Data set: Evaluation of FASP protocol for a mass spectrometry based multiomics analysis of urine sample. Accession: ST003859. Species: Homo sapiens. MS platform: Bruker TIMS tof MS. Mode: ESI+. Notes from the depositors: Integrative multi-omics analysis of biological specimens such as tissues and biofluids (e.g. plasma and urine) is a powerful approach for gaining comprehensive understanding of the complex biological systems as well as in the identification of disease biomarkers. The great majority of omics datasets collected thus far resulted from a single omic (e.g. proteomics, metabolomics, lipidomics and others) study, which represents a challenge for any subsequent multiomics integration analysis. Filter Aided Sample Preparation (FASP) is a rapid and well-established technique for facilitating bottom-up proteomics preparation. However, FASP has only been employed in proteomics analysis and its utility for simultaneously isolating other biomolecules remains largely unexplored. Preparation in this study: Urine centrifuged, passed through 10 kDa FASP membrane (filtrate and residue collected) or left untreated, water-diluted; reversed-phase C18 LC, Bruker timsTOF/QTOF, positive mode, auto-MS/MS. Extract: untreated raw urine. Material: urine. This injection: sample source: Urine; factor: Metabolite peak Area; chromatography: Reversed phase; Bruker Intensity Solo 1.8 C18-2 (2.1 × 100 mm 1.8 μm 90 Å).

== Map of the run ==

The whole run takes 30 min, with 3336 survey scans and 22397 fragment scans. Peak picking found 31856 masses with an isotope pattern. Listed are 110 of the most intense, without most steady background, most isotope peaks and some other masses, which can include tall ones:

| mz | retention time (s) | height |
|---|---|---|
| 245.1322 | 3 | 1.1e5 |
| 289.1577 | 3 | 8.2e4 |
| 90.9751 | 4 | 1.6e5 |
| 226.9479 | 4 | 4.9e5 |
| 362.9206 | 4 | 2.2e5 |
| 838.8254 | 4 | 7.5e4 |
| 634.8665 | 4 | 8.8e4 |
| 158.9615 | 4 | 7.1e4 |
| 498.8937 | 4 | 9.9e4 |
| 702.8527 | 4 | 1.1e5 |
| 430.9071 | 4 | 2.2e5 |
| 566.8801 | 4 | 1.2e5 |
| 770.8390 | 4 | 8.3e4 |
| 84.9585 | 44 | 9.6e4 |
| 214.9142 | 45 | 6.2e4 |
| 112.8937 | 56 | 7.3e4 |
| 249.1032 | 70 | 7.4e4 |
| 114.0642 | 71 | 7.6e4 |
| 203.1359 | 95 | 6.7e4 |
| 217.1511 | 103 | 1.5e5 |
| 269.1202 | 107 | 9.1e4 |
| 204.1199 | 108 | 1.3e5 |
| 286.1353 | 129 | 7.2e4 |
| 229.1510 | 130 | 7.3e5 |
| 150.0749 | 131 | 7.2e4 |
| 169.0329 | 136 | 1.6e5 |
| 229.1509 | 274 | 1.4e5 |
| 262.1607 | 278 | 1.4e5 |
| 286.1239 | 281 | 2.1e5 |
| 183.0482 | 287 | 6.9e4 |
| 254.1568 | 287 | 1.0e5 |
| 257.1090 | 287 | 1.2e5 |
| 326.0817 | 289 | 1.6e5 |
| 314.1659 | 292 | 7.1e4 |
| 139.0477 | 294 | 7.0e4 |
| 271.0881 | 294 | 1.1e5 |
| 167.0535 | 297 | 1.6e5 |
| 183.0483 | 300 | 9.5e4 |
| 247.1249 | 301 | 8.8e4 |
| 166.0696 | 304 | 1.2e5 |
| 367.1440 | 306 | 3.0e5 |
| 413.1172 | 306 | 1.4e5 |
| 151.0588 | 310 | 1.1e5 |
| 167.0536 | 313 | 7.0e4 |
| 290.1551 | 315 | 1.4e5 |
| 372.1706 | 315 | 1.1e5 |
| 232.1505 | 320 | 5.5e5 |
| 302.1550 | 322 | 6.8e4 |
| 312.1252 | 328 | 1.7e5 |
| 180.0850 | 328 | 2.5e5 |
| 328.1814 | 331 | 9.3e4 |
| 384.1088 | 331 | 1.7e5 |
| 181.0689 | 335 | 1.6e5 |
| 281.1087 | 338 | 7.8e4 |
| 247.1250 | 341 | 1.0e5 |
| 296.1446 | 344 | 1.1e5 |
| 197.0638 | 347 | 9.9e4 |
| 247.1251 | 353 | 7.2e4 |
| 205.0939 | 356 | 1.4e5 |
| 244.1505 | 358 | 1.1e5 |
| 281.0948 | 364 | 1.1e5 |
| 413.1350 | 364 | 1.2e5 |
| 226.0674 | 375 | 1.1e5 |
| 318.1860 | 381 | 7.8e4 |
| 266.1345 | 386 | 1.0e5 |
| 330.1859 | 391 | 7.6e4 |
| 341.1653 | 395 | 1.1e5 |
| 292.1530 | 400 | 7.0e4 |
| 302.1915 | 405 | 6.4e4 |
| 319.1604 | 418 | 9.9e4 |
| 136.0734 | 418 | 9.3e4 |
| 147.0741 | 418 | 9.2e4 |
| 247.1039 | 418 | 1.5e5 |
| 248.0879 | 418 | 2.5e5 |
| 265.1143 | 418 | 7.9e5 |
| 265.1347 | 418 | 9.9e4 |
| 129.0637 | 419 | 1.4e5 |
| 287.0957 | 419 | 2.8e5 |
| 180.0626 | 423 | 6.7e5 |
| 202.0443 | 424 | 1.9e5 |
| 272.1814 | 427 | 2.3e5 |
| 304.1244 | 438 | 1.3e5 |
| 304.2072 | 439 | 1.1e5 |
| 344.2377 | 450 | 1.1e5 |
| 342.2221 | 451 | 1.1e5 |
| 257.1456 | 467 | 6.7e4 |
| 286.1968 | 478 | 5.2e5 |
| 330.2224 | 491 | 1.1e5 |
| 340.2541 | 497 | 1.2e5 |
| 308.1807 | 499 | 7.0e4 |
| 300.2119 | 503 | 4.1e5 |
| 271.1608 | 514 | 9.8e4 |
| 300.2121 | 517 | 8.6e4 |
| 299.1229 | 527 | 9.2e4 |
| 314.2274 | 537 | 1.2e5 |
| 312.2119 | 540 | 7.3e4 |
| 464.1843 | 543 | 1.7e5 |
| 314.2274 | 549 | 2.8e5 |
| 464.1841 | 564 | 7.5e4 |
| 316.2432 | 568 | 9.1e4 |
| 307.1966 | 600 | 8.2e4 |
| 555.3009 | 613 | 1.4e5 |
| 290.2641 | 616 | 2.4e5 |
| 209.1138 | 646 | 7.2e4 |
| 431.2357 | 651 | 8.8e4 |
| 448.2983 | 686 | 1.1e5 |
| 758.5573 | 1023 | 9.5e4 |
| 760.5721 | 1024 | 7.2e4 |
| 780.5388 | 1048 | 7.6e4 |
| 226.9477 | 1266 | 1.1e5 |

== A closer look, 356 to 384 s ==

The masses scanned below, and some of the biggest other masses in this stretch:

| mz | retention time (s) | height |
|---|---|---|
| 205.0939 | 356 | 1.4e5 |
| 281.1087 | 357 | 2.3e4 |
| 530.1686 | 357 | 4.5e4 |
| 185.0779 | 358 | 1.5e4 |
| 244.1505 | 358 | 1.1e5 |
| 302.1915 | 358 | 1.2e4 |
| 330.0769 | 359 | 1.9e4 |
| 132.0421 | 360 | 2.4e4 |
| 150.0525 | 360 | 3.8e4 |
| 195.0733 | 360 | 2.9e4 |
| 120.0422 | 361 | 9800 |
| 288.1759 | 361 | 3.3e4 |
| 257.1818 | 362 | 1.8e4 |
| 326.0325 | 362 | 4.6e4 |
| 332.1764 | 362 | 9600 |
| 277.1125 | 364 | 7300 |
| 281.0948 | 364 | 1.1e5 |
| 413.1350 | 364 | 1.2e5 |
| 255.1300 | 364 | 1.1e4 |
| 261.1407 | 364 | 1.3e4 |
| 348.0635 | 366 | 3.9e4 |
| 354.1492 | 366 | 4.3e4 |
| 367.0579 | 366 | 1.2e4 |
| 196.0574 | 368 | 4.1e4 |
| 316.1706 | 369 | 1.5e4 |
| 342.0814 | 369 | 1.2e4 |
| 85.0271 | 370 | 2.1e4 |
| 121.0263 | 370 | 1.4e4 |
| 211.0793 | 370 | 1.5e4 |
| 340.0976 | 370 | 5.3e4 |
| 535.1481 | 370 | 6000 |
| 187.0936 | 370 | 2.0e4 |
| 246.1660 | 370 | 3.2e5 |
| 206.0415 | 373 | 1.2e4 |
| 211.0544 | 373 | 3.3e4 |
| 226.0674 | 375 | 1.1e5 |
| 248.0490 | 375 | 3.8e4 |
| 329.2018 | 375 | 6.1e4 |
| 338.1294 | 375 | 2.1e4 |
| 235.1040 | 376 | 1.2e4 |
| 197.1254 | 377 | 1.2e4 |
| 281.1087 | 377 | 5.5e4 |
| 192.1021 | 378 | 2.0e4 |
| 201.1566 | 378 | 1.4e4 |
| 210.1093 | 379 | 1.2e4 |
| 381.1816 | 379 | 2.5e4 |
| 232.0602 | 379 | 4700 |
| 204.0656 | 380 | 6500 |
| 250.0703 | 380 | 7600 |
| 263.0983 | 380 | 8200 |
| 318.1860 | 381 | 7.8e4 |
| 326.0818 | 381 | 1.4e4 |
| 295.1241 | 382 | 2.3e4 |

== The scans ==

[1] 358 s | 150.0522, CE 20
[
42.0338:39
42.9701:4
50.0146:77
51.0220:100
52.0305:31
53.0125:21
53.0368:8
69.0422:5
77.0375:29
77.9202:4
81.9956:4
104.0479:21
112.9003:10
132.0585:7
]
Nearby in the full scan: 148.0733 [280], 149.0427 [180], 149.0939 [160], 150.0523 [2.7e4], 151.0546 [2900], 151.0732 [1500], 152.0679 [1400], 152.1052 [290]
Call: Ion formula probably C8H8NO2+. This ion alone may not settle the call. (p = 0.76).
Annotated peaks:
- 42.0338 C2H4N+
- 51.0220 C4H3+
- 53.0368 C4H5+
- 77.0375 C6H5+
- 104.0479 C7H6N+

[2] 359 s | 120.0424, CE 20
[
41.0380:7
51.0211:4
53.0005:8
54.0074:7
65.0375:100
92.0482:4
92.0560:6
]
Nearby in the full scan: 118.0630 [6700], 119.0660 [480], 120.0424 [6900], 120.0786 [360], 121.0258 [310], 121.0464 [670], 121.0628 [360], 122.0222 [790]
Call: Ion formula C7H6NO+; adduct and structure open. (p = 0.98).
Annotated peaks:
- 51.0211 C4H3+
- 53.0005 C3HO+
- 65.0375 C5H5+

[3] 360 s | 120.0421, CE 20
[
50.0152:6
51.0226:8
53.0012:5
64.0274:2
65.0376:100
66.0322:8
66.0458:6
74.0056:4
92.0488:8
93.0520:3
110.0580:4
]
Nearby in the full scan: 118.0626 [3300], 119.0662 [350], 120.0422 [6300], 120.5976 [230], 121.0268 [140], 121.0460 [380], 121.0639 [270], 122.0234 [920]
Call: Ion formula C7H6NO+; adduct and structure open. (p = 0.98).
Annotated peaks:
- 51.0226 C4H3+
- 53.0012 C3HO+
- 65.0376 C5H5+
- 66.0322 C4H4N+
- 92.0488 C6H6N+

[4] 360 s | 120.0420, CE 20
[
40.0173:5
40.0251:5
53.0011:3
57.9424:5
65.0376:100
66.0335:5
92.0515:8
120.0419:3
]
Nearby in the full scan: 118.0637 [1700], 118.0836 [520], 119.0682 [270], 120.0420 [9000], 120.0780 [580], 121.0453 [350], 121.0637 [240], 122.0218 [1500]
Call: Ion formula C7H6NO+; adduct and structure open. (p = 0.98).
Annotated peaks:
- 40.0173 C2H2N+
- 65.0376 C5H5+
- 66.0335 C4H4N+
- 120.0419 C7H6NO+ (precursor)

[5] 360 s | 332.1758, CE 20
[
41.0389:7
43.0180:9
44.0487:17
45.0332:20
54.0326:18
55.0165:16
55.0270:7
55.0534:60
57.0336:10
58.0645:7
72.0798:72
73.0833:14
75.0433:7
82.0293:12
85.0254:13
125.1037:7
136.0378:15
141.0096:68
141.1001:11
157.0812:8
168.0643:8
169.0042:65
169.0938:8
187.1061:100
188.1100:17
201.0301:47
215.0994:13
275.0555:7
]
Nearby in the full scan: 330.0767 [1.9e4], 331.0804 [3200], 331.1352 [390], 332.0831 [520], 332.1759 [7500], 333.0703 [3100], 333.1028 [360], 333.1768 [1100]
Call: Ion C14H26N3O6+, likely [M+H]+ of C14H25N3O6; structure open. (p = 0.91).
Annotated peaks:
- 41.0389 C3H5+
- 43.0180 C2H3O+
- 44.0487 C2H6N+
- 45.0332 C2H5O+
- 54.0326 C3H4N+
- 55.0165 C3H3O+
- 55.0270 C2H3N2+
- 55.0534 C4H7+
- 57.0336 C3H5O+
- 58.0645 C3H8N+
- 72.0798 C4H10N+
- 75.0433 C3H7O2+
- 82.0293 C4H4NO+
- 136.0378 C7H6NO2+
- 141.1001 C7H13N2O+
- 168.0643 C8H10NO3+
- 187.1061 C8H15N2O3+
- 215.0994 C9H15N2O4+

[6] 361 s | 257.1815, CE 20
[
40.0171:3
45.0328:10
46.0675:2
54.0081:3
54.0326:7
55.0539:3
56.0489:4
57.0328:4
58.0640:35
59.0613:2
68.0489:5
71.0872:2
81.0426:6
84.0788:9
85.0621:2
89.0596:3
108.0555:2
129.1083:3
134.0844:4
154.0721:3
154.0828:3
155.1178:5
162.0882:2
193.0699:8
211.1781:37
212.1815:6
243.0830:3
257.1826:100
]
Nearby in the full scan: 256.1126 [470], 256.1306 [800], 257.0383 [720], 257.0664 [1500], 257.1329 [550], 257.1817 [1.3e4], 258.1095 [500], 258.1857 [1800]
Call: Ion formula probably C13H25N2O3+. A better scan would help confirm this. (p = 0.83).
Annotated peaks:
- 40.0171 C2H2N+
- 45.0328 C2H5O+
- 54.0326 C3H4N+
- 55.0539 C4H7+
- 56.0489 C3H6N+
- 57.0328 C3H5O+
- 58.0640 C3H8N+
- 59.0613 C2H7N2+
- 68.0489 C4H6N+
- 81.0426 C4H5N2+
- 84.0788 C5H10N+
- 155.1178 C8H15N2O+
- 211.1781 C12H23N2O+
- 257.1826 C13H25N2O3+ (precursor)

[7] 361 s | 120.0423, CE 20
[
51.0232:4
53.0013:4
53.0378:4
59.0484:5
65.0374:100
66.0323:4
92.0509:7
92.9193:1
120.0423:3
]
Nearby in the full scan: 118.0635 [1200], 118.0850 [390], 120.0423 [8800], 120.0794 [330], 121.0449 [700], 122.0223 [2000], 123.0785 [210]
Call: Ion formula C7H6NO+; adduct and structure open. (p = 0.98).
Annotated peaks:
- 51.0232 C4H3+
- 53.0013 C3HO+
- 65.0374 C5H5+
- 66.0323 C4H4N+
- 92.0509 C6H6N+
- 120.0423 C7H6NO+ (precursor)

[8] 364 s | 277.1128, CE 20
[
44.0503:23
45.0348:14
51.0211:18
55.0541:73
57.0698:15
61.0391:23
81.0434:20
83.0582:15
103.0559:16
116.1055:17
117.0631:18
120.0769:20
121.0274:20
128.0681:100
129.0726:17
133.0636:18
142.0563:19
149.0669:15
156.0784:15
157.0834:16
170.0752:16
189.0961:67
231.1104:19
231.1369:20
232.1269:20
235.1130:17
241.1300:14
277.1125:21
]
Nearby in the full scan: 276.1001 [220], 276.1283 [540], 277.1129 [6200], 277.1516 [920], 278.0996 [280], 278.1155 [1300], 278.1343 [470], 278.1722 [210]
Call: Ion formula C12H18N2NaO4+; adduct and structure open. This ion alone may not settle the call. (p = 0.95).
Annotated peaks:
- 44.0503 C2H6N+
- 45.0348 C2H5O+
- 55.0541 C4H7+
- 57.0698 C4H9+
- 116.1055 C6H14NO+
- 120.0769 C6H11NNa+
- 121.0274 C7H5O2+
- 149.0669 C6H10N2NaO+
- 231.1104 C11H16N2NaO2+
- 277.1125 C12H18N2NaO4+ (precursor)

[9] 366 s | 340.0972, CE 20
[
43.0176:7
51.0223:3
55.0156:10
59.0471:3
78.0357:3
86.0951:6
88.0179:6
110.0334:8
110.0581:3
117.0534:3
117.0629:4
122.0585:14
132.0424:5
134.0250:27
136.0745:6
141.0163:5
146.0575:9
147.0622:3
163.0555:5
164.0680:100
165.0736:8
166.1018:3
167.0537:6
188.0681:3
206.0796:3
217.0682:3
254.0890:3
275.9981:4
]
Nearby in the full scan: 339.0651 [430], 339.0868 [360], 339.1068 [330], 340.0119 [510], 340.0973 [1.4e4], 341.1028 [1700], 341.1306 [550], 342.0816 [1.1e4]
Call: Ion C15H18NO8+, likely [M+H]+ of C15H17NO8; structure open. (p = 0.94). Likely class: Organooxygen compounds.
Possible structures for C15H17NO8 [M+H]+ (probability):
- O=C1CCc2cc(OC3OC(C(=O)O)C(O)C(O)C3O)ccc2N1, p=18%
- C=CC(=O)Nc1ccc(OC2OC(C(=O)O)C(O)C(O)C2O)cc1, p=6%
- O=C1CCc2ccc(OC3OC(C(=O)O)C(O)C(O)C3O)cc2N1 (in silico), p=3%
- other, p=73%
Annotated peaks:
- 43.0176 C2H3O+
- 86.0951 C5H12N+
- 122.0585 C7H8NO+
- 132.0424 C8H6NO+
- 136.0745 C8H10NO+
- 141.0163 C6H5O4+
- 164.0680 C9H10NO2+
- 167.0537 C5H11O6+

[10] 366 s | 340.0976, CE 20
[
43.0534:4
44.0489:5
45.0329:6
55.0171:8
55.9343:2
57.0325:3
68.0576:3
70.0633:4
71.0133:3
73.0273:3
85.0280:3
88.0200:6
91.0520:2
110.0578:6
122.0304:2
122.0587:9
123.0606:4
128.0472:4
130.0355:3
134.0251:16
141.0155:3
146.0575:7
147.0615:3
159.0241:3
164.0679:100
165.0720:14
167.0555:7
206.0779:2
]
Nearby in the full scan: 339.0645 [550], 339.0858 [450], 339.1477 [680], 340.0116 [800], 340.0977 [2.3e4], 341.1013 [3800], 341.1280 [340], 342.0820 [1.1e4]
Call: Ion C15H18NO8+, likely [M+H]+ of C15H17NO8; structure open. (p = 0.95). Likely class: Organooxygen compounds.
Possible structures for C15H17NO8 [M+H]+ (probability):
- O=C1CCc2cc(OC3OC(C(=O)O)C(O)C(O)C3O)ccc2N1, p=18%
- C=CC(=O)Nc1ccc(OC2OC(C(=O)O)C(O)C(O)C2O)cc1, p=6%
- O=C1CCc2ccc(OC3OC(C(=O)O)C(O)C(O)C3O)cc2N1 (in silico), p=3%
- other, p=73%
Annotated peaks:
- 43.0534 C3H7+
- 44.0489 C2H6N+
- 45.0329 C2H5O+
- 55.0171 C3H3O+
- 110.0578 C6H8NO+
- 122.0587 C7H8NO+
- 146.0575 C9H8NO+
- 164.0679 C9H10NO2+
- 167.0555 C5H11O6+

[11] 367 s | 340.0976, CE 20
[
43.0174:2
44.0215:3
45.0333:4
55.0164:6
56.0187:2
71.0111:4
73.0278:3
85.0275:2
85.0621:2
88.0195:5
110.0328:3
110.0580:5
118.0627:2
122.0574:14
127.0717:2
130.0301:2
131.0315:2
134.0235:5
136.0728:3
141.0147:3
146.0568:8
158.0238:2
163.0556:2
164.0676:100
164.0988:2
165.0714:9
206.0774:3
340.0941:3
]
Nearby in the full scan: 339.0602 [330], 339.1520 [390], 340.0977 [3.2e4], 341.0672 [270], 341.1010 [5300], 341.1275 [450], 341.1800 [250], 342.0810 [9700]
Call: Ion formula C15H18NO8+; adduct and structure open. (p = 0.99).
Annotated peaks:
- 55.0164 C3H3O+
- 110.0580 C6H8NO+
- 134.0235 C7H4NO2+

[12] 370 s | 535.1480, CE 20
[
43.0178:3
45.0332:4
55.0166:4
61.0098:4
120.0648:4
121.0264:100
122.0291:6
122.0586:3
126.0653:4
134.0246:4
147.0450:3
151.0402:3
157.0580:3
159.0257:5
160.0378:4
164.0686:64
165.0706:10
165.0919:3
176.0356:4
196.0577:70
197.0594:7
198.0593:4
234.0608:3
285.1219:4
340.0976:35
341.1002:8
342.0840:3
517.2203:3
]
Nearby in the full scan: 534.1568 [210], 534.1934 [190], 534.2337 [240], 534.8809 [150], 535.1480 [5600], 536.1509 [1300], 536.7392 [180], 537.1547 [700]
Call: Ion formula probably C24H27N2O12+. (p = 0.68).
Annotated peaks:
- 55.0166 C3H3O+
- 121.0264 C7H5O2+
- 164.0686 C9H10NO2+
- 196.0577 C9H10NO4+

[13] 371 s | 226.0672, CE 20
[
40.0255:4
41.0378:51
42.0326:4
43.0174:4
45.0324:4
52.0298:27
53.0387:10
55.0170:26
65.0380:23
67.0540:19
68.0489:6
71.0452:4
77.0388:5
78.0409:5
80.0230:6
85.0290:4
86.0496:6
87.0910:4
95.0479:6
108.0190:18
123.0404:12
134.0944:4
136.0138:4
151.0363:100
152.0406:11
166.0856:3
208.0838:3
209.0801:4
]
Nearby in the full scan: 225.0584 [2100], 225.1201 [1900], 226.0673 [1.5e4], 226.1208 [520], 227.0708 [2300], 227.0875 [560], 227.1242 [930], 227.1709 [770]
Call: Ion formula C10H12NO5+; adduct and structure open. (p = 0.99).
Annotated peaks:
- 41.0378 C3H5+
- 42.0326 C2H4N+
- 43.0174 C2H3O+
- 45.0324 C2H5O+
- 53.0387 C4H5+
- 55.0170 C3H3O+
- 65.0380 C5H5+
- 67.0540 C5H7+
- 68.0489 C4H6N+
- 77.0388 C6H5+
- 85.0290 C4H5O2+
- 95.0479 C6H7O+
- 151.0363 C8H7O3+

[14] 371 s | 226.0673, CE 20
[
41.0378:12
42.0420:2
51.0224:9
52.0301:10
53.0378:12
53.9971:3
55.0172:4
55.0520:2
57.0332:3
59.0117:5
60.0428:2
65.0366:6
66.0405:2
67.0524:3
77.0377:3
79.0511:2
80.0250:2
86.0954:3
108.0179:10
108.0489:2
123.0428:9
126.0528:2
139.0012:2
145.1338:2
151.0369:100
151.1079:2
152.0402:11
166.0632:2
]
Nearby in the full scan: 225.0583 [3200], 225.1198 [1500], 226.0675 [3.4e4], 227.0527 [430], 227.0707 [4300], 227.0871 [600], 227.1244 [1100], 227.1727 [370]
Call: Ion formula C10H12NO5+; adduct and structure open. (p = 0.99). Likely class: Carboxylic acids and derivatives.
Annotated peaks:
- 41.0378 C3H5+
- 51.0224 C4H3+
- 53.0378 C4H5+
- 59.0117 C2H3O2+
- 65.0366 C5H5+
- 123.0428 C7H7O2+
- 151.0369 C8H7O3+

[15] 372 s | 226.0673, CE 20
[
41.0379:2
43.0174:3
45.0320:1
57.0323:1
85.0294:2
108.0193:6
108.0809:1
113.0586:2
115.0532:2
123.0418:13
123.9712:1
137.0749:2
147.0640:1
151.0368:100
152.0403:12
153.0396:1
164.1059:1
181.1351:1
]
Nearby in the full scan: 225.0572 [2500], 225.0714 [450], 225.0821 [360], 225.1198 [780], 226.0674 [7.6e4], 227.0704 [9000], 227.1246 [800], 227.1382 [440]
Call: Ion formula C10H12NO5+; adduct and structure open. (p = 0.99). Likely class: Carboxylic acids and derivatives.
Annotated peaks:
- 123.0418 C7H7O2+
- 151.0368 C8H7O3+

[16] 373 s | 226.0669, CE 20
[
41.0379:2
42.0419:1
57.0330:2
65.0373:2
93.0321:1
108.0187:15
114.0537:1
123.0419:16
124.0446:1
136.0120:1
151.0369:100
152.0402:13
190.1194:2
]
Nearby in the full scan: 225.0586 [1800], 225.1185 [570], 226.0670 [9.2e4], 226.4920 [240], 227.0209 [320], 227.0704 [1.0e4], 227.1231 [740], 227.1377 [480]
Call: Ion formula C10H12NO5+; adduct and structure open. (p = 0.99).
Annotated peaks:
- 123.0419 C7H7O2+
- 151.0369 C8H7O3+

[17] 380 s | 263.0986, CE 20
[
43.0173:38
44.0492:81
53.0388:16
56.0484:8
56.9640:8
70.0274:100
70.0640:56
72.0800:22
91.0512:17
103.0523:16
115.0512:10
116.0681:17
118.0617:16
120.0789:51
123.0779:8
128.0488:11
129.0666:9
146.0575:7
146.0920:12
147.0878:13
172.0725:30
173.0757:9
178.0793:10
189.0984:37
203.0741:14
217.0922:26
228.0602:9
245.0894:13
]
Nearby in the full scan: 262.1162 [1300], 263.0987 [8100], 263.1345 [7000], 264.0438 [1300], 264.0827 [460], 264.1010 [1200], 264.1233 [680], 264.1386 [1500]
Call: Mass differences fit H2O to 245.0894, CH2O2 to 217.0922, C2H2O3 to 189.0984. Ranked ion formulas (unconfirmed): C13H15N2O4+ 0.54. Top candidate: [M+H]+ of C13H14N2O4. Under C13H15N2O4+: fragments: 245.0894 C13H13N2O3+, 146.0575 C9H8NO+, 129.0666 C5H9N2O2+, 128.0488 C9H6N+, 120.0789 C8H10N+, 116.0681 C5H10NO2+, 115.0512 C4H7N2O2+, 103.0523 C8H7+, 91.0512 C2H7N2O2+, 72.0800 C4H10N+, 70.0640 C4H8N+, 70.0274 C3H4NO+, 56.0484 C3H6N+, 53.0388 C4H5+, 44.0492 C2H6N+, 43.0173 C2H3O+. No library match.

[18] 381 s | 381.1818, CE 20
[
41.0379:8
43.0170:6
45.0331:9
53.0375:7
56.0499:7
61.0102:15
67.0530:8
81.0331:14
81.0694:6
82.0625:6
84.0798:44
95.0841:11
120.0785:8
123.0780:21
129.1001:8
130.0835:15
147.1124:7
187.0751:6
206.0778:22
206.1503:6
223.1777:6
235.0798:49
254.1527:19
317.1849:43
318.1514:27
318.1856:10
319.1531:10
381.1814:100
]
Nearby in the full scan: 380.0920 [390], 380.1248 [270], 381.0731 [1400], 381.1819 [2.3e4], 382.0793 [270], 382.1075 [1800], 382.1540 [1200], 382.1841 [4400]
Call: Small ions: 84.0798 C5H10N+, 56.0499 C3H6N+, 45.0331 C2H5O+, 43.0170 C2H3O+, 41.0379 C3H5+. Commonly read as 84.0798 (lysine or pipecolate immonium), though other structures fit. Ranked ion formulas (unconfirmed): C19H29N2O4S+ 0.31. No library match.

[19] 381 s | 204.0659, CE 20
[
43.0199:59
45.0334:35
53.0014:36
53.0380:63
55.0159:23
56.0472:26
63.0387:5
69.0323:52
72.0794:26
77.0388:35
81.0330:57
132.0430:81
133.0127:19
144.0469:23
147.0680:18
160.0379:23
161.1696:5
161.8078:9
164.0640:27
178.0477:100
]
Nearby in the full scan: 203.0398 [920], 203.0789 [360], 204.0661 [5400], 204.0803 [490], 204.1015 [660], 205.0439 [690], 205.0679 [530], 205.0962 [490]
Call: Mass differences fit C2H4O2 to 144.0469. Ranked ion formulas (unconfirmed): C11H10NO3+ 0.55. Under C11H10NO3+: peaks explained: 178.0477 C9H8NO3+, 160.0379 C9H6NO2+, 132.0430 C8H6NO+, 81.0330 C5H5O+, 77.0388 C6H5+, 69.0323 C4H5O+, 55.0159 C3H3O+, 53.0380 C4H5+, 53.0014 C3HO+, 45.0334 C2H5O+. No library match.

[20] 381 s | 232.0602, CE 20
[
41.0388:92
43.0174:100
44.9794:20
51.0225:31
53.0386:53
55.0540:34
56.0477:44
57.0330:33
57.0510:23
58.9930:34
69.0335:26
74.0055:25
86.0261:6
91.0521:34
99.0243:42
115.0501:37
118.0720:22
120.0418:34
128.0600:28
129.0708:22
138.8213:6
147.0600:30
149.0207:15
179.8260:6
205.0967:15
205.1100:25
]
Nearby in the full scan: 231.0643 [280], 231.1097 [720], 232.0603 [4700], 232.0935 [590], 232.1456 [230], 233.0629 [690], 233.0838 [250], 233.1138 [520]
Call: Ranked ion formulas (unconfirmed): C12H10NO4+ 0.61. Top candidate: [M+H]+ of C12H9NO4. Under C12H10NO4+: assigned ions: 149.0207 C8H5O3+, 129.0708 C10H9+, 91.0521 C7H7+, 69.0335 C4H5O+, 57.0330 C3H5O+, 53.0386 C4H5+, 51.0225 C4H3+, 43.0174 C2H3O+, 41.0388 C3H5+. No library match.

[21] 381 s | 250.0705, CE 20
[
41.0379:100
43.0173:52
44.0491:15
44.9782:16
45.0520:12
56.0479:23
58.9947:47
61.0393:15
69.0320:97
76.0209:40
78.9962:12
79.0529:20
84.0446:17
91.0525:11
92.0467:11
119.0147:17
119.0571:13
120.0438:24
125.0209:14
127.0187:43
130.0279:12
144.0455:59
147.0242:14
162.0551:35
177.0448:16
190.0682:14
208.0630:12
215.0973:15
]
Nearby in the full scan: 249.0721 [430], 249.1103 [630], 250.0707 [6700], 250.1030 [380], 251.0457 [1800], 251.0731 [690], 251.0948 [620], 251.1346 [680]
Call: Small ions: 84.0446 C4H6NO+, 56.0479 C3H6N+, 44.0491 C2H6N+, 43.0173 C2H3O+, 41.0379 C3H5+. Commonly read as 84.0446 (glutamate or glutamine fragment), though other structures fit. Ranked ion formulas (unconfirmed): C9H16NO5S+ 0.29. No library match.

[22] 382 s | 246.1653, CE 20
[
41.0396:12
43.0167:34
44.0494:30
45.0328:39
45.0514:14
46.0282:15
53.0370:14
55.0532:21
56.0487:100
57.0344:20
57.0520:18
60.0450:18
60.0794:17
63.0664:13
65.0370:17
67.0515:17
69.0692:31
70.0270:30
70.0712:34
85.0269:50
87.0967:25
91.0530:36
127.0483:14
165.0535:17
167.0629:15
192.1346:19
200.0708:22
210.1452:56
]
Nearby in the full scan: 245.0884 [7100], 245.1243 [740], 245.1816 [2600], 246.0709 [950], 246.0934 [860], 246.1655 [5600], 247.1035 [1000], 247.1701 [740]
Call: Ion formula probably C12H24NO4+. A better scan would help confirm this. (p = 0.87).
Annotated peaks:
- 41.0396 C3H5+
- 43.0167 C2H3O+
- 44.0494 C2H6N+
- 45.0328 C2H5O+
- 46.0282 CH4NO+
- 53.0370 C4H5+
- 55.0532 C4H7+
- 56.0487 C3H6N+
- 57.0344 C3H5O+
- 60.0450 C2H6NO+
- 60.0794 C3H10N+
- 65.0370 C5H5+
- 69.0692 C5H9+
- 70.0270 C3H4NO+
- 85.0269 C4H5O2+
- 91.0530 C7H7+

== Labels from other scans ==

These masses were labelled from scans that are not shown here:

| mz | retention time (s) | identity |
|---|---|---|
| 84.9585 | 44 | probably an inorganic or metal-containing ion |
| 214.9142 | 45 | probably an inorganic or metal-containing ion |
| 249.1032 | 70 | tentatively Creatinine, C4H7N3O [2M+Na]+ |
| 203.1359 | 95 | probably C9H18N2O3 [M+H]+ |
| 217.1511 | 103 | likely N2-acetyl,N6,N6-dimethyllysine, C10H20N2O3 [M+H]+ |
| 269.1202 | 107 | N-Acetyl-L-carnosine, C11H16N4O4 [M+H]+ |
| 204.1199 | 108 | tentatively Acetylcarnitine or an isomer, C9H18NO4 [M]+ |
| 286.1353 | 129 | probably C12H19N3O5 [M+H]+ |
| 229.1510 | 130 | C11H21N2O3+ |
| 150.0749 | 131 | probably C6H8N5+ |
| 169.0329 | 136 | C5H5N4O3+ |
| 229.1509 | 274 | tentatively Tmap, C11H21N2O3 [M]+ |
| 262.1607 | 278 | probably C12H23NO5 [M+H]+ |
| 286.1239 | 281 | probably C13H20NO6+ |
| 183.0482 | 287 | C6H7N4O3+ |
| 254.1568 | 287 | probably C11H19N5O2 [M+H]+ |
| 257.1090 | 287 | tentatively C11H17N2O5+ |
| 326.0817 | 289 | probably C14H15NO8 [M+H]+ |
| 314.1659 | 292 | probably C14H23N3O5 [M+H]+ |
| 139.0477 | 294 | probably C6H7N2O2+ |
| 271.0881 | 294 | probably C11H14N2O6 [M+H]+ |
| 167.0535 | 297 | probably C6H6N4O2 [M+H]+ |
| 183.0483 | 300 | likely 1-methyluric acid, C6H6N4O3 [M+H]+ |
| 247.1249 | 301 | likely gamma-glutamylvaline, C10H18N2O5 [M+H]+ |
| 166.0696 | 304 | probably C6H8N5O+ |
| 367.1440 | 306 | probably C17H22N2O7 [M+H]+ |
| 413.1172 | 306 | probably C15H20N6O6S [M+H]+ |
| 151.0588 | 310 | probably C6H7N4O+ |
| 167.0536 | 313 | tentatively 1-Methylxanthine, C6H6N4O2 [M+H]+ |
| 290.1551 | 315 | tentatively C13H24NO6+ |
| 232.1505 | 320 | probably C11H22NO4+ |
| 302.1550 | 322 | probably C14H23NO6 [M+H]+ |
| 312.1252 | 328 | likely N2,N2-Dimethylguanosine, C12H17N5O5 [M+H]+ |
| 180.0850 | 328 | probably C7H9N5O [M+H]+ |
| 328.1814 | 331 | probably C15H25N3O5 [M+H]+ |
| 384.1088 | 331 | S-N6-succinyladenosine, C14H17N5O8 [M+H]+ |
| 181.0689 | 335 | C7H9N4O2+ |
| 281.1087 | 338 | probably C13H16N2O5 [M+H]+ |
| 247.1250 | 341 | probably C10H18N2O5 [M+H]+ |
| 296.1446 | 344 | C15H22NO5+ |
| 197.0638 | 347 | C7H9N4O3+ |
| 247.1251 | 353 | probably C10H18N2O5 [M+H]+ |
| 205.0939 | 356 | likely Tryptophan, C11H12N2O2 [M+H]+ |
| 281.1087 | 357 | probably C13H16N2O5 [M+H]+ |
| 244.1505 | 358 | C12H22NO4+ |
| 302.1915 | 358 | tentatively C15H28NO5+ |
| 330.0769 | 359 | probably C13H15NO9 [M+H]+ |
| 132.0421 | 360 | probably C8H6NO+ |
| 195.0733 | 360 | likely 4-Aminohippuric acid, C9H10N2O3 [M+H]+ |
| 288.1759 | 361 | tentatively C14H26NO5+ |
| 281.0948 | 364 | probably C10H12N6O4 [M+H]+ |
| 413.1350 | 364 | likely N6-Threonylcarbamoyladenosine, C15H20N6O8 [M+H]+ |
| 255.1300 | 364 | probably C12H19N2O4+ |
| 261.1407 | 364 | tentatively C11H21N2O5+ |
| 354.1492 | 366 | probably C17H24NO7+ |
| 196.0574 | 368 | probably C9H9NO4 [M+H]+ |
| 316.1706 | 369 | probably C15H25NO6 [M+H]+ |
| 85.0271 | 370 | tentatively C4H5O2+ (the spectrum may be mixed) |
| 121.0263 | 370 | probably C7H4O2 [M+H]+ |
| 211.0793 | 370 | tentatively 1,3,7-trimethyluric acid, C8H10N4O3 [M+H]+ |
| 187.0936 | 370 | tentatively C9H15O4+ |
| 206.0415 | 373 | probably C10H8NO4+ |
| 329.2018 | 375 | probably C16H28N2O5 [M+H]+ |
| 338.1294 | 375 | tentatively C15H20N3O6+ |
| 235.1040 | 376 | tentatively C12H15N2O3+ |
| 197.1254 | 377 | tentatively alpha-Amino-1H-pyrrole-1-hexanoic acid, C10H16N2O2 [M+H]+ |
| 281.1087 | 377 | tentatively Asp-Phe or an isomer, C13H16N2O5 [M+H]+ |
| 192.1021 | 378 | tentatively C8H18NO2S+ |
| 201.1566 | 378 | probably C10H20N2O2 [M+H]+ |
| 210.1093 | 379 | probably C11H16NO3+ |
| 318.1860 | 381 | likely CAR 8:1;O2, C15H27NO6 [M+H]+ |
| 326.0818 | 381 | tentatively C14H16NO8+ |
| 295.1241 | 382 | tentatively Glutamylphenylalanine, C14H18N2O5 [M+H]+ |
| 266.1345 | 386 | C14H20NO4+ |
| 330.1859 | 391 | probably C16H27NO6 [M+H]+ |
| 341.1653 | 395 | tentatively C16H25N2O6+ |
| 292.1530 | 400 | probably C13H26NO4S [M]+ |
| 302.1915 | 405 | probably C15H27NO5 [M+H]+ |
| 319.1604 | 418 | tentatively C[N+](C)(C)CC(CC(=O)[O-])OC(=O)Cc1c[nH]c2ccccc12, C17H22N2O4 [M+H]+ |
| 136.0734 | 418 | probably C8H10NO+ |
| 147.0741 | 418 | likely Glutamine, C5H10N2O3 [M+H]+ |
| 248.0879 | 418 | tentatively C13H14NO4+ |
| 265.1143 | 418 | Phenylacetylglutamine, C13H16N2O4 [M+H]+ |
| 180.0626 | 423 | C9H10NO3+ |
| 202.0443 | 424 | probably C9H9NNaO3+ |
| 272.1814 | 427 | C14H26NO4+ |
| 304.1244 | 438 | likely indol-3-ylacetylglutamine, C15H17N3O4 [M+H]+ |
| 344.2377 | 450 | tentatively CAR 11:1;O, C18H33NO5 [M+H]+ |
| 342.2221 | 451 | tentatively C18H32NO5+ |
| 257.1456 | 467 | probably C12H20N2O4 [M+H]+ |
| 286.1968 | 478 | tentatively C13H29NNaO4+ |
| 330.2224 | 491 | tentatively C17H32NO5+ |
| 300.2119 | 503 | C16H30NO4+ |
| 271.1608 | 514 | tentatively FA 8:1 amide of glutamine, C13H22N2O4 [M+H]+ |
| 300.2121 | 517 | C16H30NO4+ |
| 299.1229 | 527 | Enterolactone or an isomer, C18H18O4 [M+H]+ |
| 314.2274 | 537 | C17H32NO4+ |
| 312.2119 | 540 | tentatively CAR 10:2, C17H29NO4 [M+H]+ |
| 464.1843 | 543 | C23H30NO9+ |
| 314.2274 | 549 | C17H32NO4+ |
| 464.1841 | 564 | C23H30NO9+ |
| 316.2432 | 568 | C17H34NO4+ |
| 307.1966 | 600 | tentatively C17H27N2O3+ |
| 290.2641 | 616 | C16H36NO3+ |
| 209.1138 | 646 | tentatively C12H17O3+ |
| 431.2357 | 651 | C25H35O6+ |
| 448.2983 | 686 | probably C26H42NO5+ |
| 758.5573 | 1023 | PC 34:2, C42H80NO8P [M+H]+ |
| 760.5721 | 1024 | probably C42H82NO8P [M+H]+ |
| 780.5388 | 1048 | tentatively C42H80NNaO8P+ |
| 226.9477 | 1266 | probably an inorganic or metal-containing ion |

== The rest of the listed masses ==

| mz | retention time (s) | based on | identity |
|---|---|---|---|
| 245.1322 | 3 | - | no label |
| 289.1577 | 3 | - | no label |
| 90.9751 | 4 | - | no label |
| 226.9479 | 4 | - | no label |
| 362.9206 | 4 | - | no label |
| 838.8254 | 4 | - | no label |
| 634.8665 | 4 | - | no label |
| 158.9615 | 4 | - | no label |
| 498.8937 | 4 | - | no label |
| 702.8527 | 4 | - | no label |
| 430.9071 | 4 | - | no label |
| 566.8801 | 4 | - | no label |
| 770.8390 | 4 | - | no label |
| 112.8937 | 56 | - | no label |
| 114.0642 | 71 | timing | probably [M+H]+ of the molecule that gives 249.1032 (tentatively Creatinine) |
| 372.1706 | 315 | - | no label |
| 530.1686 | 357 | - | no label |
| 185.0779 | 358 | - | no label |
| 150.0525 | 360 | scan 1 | tentatively C8H8NO2+ |
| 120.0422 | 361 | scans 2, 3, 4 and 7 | C7H6NO+ |
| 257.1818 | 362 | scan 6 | tentatively C13H25N2O3+ |
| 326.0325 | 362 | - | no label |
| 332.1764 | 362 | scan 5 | probably C14H25N3O6 [M+H]+ |
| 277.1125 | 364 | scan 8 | probably C12H18N2NaO4+ |
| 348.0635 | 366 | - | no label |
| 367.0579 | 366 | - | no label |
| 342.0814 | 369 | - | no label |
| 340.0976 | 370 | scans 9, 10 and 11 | probably C15H17NO8 [M+H]+ |
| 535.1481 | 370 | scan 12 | tentatively C24H27N2O12+ |
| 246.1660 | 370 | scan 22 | tentatively C12H24NO4+ |
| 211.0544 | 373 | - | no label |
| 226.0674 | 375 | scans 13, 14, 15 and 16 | C10H12NO5+ |
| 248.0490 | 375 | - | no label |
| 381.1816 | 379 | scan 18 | no label |
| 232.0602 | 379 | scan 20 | no label |
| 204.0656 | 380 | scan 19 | no label |
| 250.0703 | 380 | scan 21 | no label |
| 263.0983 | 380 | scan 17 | no label |
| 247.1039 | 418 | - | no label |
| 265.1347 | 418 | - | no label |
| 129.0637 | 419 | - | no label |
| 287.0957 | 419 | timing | probably [M+Na]+ of the molecule that gives 265.1143 (Phenylacetylglutamine) |
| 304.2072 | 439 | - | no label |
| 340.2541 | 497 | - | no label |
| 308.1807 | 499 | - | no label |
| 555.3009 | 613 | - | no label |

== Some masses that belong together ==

- At 70 s, 2 masses probably come from one molecule, tentatively Creatinine (C4H7N3O): 249.1032 [2M+Na]+ and 114.0642 [M+H]+.
- At 418 s, 2 masses probably come from one molecule, Phenylacetylglutamine (C13H16N2O4): 265.1143 [M+H]+ and 287.0957 [M+Na]+.